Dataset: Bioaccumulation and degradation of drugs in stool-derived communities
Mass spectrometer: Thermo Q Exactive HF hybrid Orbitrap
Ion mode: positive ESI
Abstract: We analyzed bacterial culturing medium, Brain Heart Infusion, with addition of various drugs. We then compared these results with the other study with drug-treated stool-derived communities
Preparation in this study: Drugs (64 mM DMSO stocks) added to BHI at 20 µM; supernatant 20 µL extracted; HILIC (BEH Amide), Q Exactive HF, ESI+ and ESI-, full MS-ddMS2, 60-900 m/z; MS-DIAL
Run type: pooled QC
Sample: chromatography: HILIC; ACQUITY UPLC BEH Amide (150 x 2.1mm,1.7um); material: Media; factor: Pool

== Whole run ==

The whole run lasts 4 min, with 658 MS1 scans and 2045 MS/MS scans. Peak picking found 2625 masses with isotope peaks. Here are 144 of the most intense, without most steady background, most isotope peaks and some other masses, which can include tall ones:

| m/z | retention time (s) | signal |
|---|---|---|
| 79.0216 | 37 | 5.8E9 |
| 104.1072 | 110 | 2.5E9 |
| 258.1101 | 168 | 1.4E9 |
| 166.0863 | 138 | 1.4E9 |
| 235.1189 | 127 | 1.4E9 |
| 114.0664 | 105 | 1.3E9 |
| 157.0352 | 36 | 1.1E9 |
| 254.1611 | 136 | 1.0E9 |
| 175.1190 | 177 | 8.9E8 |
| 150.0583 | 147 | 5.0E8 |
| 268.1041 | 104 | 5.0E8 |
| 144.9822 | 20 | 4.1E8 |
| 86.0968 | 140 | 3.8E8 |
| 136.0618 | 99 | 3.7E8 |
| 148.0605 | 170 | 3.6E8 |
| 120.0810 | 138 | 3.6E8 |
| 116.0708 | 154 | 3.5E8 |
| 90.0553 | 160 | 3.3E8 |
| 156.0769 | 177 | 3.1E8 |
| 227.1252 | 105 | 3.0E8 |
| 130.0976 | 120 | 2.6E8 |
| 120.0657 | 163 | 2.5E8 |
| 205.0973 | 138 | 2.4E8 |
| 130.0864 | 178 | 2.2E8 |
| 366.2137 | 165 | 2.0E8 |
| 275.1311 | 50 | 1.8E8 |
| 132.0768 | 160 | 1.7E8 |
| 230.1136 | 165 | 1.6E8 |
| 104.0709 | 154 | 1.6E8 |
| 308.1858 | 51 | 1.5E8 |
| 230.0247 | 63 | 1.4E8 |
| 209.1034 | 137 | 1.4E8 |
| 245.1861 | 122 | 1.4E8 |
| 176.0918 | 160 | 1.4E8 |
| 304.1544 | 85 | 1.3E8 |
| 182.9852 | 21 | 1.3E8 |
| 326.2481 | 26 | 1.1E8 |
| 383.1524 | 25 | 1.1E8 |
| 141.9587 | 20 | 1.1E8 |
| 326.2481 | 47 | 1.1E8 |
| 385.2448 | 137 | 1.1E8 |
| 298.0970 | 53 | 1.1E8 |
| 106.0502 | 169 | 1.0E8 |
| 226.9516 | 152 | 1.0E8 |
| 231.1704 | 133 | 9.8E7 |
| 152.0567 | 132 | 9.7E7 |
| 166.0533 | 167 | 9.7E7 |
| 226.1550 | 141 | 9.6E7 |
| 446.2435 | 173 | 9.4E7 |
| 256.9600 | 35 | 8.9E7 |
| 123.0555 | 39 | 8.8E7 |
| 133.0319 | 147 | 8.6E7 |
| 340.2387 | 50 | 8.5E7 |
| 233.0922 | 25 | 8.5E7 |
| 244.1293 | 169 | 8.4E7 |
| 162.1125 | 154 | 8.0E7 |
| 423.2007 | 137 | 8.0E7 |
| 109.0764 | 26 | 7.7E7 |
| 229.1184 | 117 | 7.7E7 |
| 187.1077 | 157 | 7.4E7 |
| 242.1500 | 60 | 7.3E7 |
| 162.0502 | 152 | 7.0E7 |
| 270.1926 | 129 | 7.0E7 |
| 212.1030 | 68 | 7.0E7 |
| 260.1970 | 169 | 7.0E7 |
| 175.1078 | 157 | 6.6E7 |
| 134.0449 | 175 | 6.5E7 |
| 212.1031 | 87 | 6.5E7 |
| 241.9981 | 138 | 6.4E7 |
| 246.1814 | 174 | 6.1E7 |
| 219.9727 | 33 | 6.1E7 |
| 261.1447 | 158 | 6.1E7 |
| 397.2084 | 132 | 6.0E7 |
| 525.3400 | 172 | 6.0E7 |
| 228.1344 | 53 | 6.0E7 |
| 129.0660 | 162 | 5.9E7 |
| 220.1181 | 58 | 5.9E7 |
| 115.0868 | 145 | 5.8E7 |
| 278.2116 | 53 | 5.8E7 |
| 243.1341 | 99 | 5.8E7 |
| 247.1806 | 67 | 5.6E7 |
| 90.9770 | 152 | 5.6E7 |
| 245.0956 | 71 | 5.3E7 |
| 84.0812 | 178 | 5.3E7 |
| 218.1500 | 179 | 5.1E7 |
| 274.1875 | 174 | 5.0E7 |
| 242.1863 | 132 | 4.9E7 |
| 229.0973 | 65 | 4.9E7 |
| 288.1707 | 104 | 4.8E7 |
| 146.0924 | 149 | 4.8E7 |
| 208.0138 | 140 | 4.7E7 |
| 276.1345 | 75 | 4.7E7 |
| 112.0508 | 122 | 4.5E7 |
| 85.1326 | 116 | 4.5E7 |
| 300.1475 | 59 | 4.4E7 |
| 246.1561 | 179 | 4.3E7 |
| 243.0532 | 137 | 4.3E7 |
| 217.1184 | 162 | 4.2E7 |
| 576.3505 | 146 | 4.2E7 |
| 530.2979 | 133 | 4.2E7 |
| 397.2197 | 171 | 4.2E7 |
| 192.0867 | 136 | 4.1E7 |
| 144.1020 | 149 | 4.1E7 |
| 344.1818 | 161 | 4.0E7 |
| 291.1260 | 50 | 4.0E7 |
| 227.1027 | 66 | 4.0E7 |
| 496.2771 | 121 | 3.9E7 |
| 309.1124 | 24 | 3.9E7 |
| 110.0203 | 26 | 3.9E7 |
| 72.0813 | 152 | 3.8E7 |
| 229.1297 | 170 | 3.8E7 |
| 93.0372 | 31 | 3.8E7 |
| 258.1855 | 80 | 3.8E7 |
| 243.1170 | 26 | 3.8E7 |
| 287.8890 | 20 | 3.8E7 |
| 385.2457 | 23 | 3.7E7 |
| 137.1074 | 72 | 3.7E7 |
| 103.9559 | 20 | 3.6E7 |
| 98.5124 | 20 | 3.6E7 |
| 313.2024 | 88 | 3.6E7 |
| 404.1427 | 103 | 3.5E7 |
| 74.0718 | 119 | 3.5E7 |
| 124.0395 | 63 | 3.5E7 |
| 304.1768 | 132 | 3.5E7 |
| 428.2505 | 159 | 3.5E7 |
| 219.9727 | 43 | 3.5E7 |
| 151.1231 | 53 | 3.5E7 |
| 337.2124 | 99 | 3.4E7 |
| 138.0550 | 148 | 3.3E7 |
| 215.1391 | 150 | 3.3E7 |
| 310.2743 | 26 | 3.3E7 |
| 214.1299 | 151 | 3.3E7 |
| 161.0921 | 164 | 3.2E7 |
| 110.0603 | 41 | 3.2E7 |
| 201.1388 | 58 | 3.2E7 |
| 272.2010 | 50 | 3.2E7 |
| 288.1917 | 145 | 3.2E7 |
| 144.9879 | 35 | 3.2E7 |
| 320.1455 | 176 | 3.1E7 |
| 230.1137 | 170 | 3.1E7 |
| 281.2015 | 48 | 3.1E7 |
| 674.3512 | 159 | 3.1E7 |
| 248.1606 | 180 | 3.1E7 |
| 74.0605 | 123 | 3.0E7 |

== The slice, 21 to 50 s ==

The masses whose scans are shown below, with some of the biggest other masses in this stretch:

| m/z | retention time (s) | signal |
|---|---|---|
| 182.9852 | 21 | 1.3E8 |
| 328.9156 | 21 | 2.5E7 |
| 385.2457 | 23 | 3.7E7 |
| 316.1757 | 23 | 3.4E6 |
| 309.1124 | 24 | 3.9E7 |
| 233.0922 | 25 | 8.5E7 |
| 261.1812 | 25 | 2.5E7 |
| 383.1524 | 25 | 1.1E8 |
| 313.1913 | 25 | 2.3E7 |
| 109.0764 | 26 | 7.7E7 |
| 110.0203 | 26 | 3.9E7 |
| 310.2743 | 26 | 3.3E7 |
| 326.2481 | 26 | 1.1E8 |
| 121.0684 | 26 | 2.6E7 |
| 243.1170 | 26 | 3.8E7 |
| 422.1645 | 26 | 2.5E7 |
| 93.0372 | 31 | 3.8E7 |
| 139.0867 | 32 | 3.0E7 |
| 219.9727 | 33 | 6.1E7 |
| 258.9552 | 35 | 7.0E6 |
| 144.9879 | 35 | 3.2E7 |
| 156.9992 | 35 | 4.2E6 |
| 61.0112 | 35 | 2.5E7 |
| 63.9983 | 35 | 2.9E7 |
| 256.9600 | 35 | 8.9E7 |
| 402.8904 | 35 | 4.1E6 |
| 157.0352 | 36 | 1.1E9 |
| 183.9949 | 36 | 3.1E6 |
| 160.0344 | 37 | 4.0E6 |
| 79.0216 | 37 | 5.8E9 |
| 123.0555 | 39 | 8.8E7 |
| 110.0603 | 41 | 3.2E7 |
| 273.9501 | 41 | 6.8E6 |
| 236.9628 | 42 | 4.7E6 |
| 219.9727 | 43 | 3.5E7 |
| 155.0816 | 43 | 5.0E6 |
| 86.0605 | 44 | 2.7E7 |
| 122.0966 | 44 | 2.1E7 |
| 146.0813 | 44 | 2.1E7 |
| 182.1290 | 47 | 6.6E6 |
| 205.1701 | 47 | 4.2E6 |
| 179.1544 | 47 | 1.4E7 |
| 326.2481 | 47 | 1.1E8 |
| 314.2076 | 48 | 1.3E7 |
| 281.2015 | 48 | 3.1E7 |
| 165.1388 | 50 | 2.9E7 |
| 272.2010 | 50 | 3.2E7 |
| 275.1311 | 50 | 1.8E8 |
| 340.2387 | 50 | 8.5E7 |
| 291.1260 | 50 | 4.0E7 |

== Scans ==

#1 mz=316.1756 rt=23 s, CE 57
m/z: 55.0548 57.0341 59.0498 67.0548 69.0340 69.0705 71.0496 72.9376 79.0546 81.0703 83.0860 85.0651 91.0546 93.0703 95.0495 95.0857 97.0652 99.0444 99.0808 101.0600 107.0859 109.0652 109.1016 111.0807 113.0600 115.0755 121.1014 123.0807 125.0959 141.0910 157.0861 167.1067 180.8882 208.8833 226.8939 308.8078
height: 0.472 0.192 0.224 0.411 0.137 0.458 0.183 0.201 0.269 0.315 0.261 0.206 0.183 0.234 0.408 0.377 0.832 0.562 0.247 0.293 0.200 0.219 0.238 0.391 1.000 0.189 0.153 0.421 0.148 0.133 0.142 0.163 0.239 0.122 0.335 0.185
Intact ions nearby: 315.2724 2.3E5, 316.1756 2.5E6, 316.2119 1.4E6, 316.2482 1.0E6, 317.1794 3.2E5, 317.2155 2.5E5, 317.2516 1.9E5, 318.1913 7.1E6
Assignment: Ion C15H26NO6+, likely [M+NH4]+ of C15H22O6; structure open. Confidence 0.82. The spectrum may be mixed.
Peak assignments:
- 167.1067 = C10H15O2+ (loss of C5H11NO4)
- 157.0861 = C8H13O3+ (loss of C7H13NO3)
- 141.0910 = C8H13O2+ (loss of C7H13NO4)
- 125.0959 = C8H13O+ (loss of C7H13NO5)
- 123.0807 = C8H11O+ (loss of C7H15NO5)
- 121.1014 = C9H13+ (loss of C6H13NO6)
- 115.0755 = C6H11O2+
- 113.0600 = C6H9O2+
- 111.0807 = C7H11O+
- 109.1016 = C8H13+
- 109.0652 = C7H9O+
- 107.0859 = C8H11+
- 101.0600 = C5H9O2+
- 99.0808 = C6H11O+
- 99.0444 = C5H7O2+
- 97.0652 = C6H9O+
- 95.0857 = C7H11+
- 95.0495 = C6H7O+
- 93.0703 = C7H9+
- 91.0546 = C7H7+
- 85.0651 = C5H9O+
- 83.0860 = C6H11+
- 81.0703 = C6H9+
- 79.0546 = C6H7+
- 71.0496 = C4H7O+
- 69.0705 = C5H9+
- 69.0340 = C4H5O+
- 67.0548 = C5H7+
- 59.0498 = C3H7O+
- 57.0341 = C3H5O+
- 55.0548 = C4H7+

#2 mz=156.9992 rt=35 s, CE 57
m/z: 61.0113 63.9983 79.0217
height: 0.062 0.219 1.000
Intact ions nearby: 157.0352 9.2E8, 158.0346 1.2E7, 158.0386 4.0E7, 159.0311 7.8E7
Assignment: Formula candidates: C3H9O3S2+, score 0.19. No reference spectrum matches. The spectrum may be mixed.

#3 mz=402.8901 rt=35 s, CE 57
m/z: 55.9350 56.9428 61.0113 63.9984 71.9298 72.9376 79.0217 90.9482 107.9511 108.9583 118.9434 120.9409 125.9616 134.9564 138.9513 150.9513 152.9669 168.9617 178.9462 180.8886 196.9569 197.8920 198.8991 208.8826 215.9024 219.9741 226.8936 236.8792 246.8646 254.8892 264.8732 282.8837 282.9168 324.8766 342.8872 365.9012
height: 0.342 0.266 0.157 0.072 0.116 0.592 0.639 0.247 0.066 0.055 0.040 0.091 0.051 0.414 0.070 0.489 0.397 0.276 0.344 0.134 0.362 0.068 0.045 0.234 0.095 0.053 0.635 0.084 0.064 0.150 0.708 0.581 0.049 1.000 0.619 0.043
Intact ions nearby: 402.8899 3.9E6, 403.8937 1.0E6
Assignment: Reads as inorganic or metal-containing ion. Confidence 0.80.

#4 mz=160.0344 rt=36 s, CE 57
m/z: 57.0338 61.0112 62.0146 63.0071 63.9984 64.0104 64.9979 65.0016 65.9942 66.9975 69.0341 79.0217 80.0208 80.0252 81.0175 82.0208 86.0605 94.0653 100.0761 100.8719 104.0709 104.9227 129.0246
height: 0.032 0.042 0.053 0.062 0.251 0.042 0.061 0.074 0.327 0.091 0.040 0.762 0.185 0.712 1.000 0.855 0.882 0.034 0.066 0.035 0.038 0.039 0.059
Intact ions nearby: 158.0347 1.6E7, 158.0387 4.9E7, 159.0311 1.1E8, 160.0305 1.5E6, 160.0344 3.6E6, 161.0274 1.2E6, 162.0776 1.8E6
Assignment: No confident formula. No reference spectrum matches.

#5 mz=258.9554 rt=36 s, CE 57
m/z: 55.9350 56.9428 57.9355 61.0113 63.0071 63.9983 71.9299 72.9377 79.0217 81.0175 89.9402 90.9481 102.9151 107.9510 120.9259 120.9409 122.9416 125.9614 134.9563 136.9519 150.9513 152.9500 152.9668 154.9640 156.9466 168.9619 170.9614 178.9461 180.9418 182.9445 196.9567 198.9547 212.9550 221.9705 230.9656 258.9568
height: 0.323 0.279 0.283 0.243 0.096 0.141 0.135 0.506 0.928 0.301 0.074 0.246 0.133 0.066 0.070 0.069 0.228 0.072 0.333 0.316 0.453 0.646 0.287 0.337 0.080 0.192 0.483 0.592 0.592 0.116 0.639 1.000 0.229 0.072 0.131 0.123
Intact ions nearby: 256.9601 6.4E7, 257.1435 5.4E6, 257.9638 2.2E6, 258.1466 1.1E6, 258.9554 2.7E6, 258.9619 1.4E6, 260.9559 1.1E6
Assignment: Reads as inorganic or metal-containing ion. Confidence 0.80.

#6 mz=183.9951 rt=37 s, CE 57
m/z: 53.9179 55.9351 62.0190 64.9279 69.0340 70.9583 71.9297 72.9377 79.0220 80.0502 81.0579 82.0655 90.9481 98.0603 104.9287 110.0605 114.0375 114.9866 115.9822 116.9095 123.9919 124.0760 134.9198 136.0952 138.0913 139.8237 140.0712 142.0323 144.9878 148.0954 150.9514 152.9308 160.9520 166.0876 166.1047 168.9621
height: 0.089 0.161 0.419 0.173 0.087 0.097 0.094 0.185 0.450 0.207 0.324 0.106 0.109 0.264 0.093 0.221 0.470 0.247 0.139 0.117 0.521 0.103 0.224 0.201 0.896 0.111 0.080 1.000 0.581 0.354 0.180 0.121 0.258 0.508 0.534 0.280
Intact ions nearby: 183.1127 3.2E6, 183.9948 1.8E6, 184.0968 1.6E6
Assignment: No confident formula. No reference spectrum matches.

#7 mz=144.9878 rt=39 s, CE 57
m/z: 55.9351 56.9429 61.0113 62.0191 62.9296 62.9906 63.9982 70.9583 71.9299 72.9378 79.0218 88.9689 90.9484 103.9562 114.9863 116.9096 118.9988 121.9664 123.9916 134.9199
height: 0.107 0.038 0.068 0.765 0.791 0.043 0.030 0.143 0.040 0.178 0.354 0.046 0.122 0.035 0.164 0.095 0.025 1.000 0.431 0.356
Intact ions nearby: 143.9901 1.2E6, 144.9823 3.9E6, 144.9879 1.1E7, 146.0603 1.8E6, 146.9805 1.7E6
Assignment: Reads as inorganic or metal-containing ion. Confidence 0.80.

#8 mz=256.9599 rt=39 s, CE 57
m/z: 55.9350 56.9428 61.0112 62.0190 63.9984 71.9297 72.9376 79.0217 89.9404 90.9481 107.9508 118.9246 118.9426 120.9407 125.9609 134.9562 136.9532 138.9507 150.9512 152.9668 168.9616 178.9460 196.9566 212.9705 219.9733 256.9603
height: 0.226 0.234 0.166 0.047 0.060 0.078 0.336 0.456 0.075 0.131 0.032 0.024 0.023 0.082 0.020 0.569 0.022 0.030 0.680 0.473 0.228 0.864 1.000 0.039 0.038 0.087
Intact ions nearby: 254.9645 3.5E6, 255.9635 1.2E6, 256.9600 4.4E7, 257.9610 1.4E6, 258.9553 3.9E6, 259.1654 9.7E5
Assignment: Reads as inorganic or metal-containing ion. Confidence 0.80.

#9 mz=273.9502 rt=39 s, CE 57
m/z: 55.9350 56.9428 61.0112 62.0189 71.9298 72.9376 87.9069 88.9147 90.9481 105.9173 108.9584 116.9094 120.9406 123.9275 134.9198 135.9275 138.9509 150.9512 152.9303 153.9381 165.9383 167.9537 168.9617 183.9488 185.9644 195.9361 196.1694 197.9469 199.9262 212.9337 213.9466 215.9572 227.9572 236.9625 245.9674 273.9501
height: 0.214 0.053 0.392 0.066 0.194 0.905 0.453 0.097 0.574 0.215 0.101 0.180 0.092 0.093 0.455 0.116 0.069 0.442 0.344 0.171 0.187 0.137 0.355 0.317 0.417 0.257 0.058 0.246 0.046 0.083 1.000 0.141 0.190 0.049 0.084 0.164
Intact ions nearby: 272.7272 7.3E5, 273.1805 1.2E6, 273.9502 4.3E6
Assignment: Reads as inorganic or metal-containing ion. Confidence 0.80.

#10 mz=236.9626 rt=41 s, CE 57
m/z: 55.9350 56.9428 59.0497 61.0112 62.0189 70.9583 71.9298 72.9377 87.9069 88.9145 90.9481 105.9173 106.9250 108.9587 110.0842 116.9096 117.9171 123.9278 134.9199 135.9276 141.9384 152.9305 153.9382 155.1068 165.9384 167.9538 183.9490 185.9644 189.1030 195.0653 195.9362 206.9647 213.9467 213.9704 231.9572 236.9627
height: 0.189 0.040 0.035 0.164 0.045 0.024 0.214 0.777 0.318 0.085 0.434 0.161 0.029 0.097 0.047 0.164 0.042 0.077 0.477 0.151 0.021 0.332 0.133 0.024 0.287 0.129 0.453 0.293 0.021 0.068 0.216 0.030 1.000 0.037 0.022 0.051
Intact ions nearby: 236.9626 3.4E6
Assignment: Reads as inorganic or metal-containing ion. Confidence 0.80.

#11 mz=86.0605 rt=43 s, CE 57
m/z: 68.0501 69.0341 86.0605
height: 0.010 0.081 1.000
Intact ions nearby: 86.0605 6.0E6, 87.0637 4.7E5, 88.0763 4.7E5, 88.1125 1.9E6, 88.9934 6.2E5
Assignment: [M+H]+ of C4H7NO; a weak lead is 2-Pyrrolidinone, OC1=NCCC1 or something close to it. Confidence 0.67.
Ranked candidates:
- 2-Pyrrolidinone, OC1=NCCC1 as [M+H]+ 0.44
- gamma-Aminobutyric acid, NCCCC(=O)O as [M+H-H2O]+ 0.05
- other 0.51
Peak assignments:
- 86.0605 = C4H8NO+ (precursor)
- 69.0341 = C4H5O+ (loss of NH3)
- 68.0501 = C4H6N+ (loss of H2O)

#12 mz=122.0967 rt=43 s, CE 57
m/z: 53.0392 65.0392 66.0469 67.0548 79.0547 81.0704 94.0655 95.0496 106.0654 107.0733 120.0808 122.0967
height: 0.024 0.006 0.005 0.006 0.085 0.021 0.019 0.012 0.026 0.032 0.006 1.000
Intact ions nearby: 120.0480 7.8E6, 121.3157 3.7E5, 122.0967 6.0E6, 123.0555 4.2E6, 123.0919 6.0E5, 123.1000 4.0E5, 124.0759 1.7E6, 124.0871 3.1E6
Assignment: [M+H]+ of C8H11N; best candidate, uncertain: 2,4,6-Trimethylpyridine, Cc1cc(C)nc(C)c1. Confidence 0.50.
Ranked candidates for C8H11N [M+H]+:
- 2,4,6-Trimethylpyridine, Cc1cc(C)nc(C)c1 0.50
- 2,3,6-trimethylpyridine, Cc1ccc(C)c(C)n1 0.06
- other 0.44
Peak assignments:
- 122.0967 = C8H12N+ (precursor)
- 107.0733 = C7H9N+•
- 106.0654 = C7H8N+ (loss of CH4)
- 94.0655 = C6H8N+ (loss of C2H4)
- 81.0704 = C6H9+ (loss of C2H3N)
- 79.0547 = C6H7+ (loss of C2H5N)
- 67.0548 = C5H7+ (loss of C3H5N)
- 65.0392 = C5H5+ (loss of C3H7N)
- 53.0392 = C4H5+ (loss of C4H7N)

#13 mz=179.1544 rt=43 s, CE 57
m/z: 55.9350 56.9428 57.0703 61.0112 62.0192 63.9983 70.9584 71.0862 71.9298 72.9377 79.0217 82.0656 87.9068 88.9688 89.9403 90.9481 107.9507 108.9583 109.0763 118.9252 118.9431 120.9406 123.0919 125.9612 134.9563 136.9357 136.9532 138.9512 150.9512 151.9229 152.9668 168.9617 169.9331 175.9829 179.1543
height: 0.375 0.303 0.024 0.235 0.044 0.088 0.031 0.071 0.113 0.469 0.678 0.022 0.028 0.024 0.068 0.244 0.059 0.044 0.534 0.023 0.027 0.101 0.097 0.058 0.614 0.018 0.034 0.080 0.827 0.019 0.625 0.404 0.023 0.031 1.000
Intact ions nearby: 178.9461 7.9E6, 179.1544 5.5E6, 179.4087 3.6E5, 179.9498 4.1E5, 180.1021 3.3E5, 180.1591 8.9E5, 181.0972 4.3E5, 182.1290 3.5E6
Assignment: Ion formula probably C11H19N2+. Much of the strong signal is not assigned to this ion. The spectrum may be mixed.

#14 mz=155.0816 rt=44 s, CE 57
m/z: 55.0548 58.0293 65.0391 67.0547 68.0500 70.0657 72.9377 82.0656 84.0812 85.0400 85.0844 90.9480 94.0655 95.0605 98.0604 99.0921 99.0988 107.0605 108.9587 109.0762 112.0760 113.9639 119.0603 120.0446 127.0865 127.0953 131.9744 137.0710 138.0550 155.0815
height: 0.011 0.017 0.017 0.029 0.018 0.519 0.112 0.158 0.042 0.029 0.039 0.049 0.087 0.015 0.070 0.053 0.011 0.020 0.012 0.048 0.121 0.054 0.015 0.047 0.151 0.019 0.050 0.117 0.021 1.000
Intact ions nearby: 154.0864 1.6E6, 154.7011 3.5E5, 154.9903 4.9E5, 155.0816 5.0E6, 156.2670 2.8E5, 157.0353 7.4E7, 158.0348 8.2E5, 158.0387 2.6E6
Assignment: [M+H]+ of C7H10N2O2; probably Cyclo-prolylglycine, O=C1NCC(=O)N2CCCC12 or a near isomer. Confidence 0.81.
Peak assignments:
- 155.0815 = C7H11N2O2+ (precursor)
- 138.0550 = C7H8NO2+ (loss of NH3)
- 137.0710 = C7H9N2O+ (loss of H2O)
- 127.0865 = C6H11N2O+ (loss of CO)
- 120.0446 = C7H6NO+ (loss of H2O + NH3)
- 112.0760 = C6H10NO+ (loss of HNCO)
- 109.0762 = C6H9N2+ (loss of CH2O2)
- 99.0921 = C5H11N2+ (loss of C2O2)
- 98.0604 = C5H8NO+ (loss of C2H3NO)
- 94.0655 = C6H8N+ (loss of CH3NO2)
- 85.0400 = C3H5N2O+ (loss of C4H6O)
- 84.0812 = C5H10N+ (loss of C2HNO2)
- 82.0656 = C5H8N+ (loss of C2H3NO2)
- 70.0657 = C4H8N+ (loss of C3H3NO2)
- 67.0547 = C5H7+ (loss of C2H4N2O2)

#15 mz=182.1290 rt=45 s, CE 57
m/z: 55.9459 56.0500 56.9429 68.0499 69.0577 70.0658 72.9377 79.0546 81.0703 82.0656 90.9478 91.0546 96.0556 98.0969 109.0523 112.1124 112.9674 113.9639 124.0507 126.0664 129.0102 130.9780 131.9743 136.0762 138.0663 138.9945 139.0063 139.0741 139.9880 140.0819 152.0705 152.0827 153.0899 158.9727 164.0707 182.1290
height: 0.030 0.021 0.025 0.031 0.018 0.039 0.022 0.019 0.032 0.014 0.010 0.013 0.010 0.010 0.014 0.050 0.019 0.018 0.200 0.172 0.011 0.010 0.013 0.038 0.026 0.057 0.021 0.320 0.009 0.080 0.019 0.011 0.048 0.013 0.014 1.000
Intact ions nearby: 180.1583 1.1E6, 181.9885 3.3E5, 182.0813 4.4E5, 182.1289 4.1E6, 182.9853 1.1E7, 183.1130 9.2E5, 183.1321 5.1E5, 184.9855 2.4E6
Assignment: Ion C9H16N3O+, likely [M+H]+ of C9H15N3O; structure open. Confidence 0.87.
Peak assignments:
- 182.1290 = C9H16N3O+ (precursor)
- 153.0899 = C7H11N3O+•
- 140.0819 = C6H10N3O+ (loss of C3H6)
- 139.0741 = C6H9N3O+•
- 138.0663 = C6H8N3O+ (loss of C3H8)
- 136.0762 = C8H10NO+ (loss of CH6N2)
- 126.0664 = C5H8N3O+ (loss of C4H8)
- 124.0507 = C5H6N3O+ (loss of C4H10)
- 112.1124 = C7H14N+ (loss of C2H2N2O)
- 91.0546 = C7H7+ (loss of C2H9N3O)
- 82.0656 = C5H8N+ (loss of C4H8N2O)
- 81.0703 = C6H9+ (loss of C3H7N3O)
- 79.0546 = C6H7+ (loss of C3H9N3O)
- 70.0658 = C4H8N+ (loss of C5H8N2O)
- 68.0499 = C4H6N+ (loss of C5H10N2O)
- 56.0500 = C3H6N+ (loss of C6H10N2O)

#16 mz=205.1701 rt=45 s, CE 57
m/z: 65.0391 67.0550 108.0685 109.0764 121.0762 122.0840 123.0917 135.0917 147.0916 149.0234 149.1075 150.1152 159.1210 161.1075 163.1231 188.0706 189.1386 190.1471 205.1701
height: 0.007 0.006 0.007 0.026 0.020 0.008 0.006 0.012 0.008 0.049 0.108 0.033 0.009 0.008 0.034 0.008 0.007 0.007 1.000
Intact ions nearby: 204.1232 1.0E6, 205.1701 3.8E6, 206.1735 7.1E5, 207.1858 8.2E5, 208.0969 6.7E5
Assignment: Ion C13H21N2+, likely [M+H]+ of C13H20N2; structure open. Confidence 0.85.
Peak assignments:
- 205.1701 = C13H21N2+ (precursor)
- 189.1386 = C12H17N2+ (loss of CH4)
- 163.1231 = C10H15N2+ (loss of C3H6)
- 161.1075 = C10H13N2+ (loss of C3H8)
- 150.1152 = C9H14N2+•
- 149.1075 = C9H13N2+ (loss of C4H8)
- 147.0916 = C9H11N2+ (loss of C4H10)
- 135.0917 = C8H11N2+ (loss of C5H10)
- 123.0917 = C7H11N2+ (loss of C6H10)
- 121.0762 = C7H9N2+ (loss of C6H12)
- 109.0764 = C6H9N2+ (loss of C7H12)
- 67.0550 = C5H7+ (loss of C8H14N2)
- 65.0391 = C5H5+ (loss of C8H16N2)

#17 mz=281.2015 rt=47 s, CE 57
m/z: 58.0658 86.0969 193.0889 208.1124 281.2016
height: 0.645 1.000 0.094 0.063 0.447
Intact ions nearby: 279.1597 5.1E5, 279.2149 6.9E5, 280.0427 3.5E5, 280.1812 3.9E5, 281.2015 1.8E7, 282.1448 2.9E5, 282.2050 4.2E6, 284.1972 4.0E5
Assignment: [M+H]+ of C19H24N2; best candidate, uncertain: imipramine, CN(C)CCCN1c2ccccc2CCc2ccccc21. Confidence 0.63. Class: Benzazepines.
Ranked candidates for C19H24N2 [M+H]+:
- imipramine, CN(C)CCCN1c2ccccc2CCc2ccccc21 0.63
- CN(C)CCCN1C=CC2=C(CCC=C2)c2ccccc21 0.07
- other 0.30
Peak assignments:
- 281.2016 = C19H25N2+ (precursor)
- 208.1124 = C15H14N+ (loss of C4H11N)
- 86.0969 = C5H12N+ (loss of C14H13N)
- 58.0658 = C3H8N+

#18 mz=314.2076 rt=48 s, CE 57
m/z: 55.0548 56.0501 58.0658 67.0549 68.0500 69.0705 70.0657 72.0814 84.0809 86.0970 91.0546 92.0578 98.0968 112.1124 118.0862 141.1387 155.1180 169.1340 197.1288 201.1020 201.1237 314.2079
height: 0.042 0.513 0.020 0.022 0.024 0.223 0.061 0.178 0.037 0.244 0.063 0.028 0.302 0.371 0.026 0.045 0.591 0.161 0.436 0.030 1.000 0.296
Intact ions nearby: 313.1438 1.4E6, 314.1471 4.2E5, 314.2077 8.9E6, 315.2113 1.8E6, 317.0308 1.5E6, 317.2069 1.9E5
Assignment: Ion C15H28N3O4+, likely [M+H]+ of C15H27N3O4; structure open. Confidence 0.79. Class: Carboxylic acids and derivatives.
Peak assignments:
- 314.2079 = C15H28N3O4+ (precursor)
- 201.1237 = C9H17N2O3+ (loss of C6H11NO)
- 197.1288 = C10H17N2O2+ (loss of C5H11NO2)
- 169.1340 = C9H17N2O+ (loss of C6H11NO3)
- 155.1180 = C8H15N2O+ (loss of C7H13NO3)
- 141.1387 = C8H17N2+ (loss of C7H11NO4)
- 112.1124 = C7H14N+
- 98.0968 = C6H12N+
- 91.0546 = C7H7+
- 86.0970 = C5H12N+
- 72.0814 = C4H10N+
- 70.0657 = C4H8N+
- 69.0705 = C5H9+
- 56.0501 = C3H6N+
- 55.0548 = C4H7+

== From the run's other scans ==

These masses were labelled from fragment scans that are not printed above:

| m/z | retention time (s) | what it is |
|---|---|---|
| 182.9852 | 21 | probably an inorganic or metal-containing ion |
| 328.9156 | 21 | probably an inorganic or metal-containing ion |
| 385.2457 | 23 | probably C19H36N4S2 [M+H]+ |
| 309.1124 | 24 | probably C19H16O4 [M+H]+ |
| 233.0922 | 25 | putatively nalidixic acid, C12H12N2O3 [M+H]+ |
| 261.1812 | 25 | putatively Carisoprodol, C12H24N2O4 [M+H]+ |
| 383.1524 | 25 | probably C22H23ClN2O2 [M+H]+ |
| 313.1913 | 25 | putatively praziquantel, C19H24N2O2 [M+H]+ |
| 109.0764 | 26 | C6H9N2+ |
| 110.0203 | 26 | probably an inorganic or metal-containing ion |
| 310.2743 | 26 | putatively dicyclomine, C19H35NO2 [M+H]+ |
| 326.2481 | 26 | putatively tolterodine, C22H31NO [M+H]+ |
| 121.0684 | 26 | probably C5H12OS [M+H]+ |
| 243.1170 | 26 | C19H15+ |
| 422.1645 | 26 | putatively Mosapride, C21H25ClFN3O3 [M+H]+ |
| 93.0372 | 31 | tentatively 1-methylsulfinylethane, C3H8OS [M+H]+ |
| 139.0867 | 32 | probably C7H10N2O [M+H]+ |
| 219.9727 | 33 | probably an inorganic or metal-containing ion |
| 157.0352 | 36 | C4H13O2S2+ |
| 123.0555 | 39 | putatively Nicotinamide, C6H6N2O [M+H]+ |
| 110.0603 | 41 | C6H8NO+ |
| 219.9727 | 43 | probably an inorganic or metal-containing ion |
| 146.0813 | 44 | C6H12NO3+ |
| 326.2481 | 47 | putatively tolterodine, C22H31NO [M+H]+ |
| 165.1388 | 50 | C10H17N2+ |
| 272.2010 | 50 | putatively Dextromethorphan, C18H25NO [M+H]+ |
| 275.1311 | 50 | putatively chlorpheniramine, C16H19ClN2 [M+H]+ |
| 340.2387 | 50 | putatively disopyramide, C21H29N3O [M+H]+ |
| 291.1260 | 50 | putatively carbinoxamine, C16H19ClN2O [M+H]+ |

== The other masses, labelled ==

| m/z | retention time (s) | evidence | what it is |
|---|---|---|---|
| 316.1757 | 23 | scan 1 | probably C15H22O6 [M+NH4]+ (the spectrum may be mixed) |
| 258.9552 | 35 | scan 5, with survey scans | probably an isotope peak of 256.9600 |
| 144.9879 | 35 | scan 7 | probably an inorganic or metal-containing ion |
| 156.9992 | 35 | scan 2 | unlabelled |
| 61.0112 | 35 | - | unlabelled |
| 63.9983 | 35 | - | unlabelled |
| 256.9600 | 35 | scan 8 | probably an inorganic or metal-containing ion |
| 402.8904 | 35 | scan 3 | probably an inorganic or metal-containing ion |
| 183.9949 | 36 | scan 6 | unlabelled |
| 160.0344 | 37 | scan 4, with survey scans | probably an isotope peak of 157.0352 |
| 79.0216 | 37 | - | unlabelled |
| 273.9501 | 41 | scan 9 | probably an inorganic or metal-containing ion |
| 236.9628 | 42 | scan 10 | probably an inorganic or metal-containing ion |
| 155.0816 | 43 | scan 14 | likely Cyclo-prolylglycine or an isomer, C7H10N2O2 [M+H]+ |
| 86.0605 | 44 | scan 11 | tentatively 2-Pyrrolidinone or an isomer, C4H7NO [M+H]+ |
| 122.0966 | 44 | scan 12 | tentatively 2,4,6-Trimethylpyridine, C8H11N [M+H]+, usually a lab contaminant |
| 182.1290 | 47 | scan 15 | probably C9H15N3O [M+H]+ |
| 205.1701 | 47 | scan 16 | probably C13H20N2 [M+H]+ |
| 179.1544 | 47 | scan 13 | tentatively C11H19N2+ (the spectrum may be mixed) |
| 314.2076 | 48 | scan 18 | probably C15H27N3O4 [M+H]+ |
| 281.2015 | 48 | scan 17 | tentatively imipramine, C19H24N2 [M+H]+ |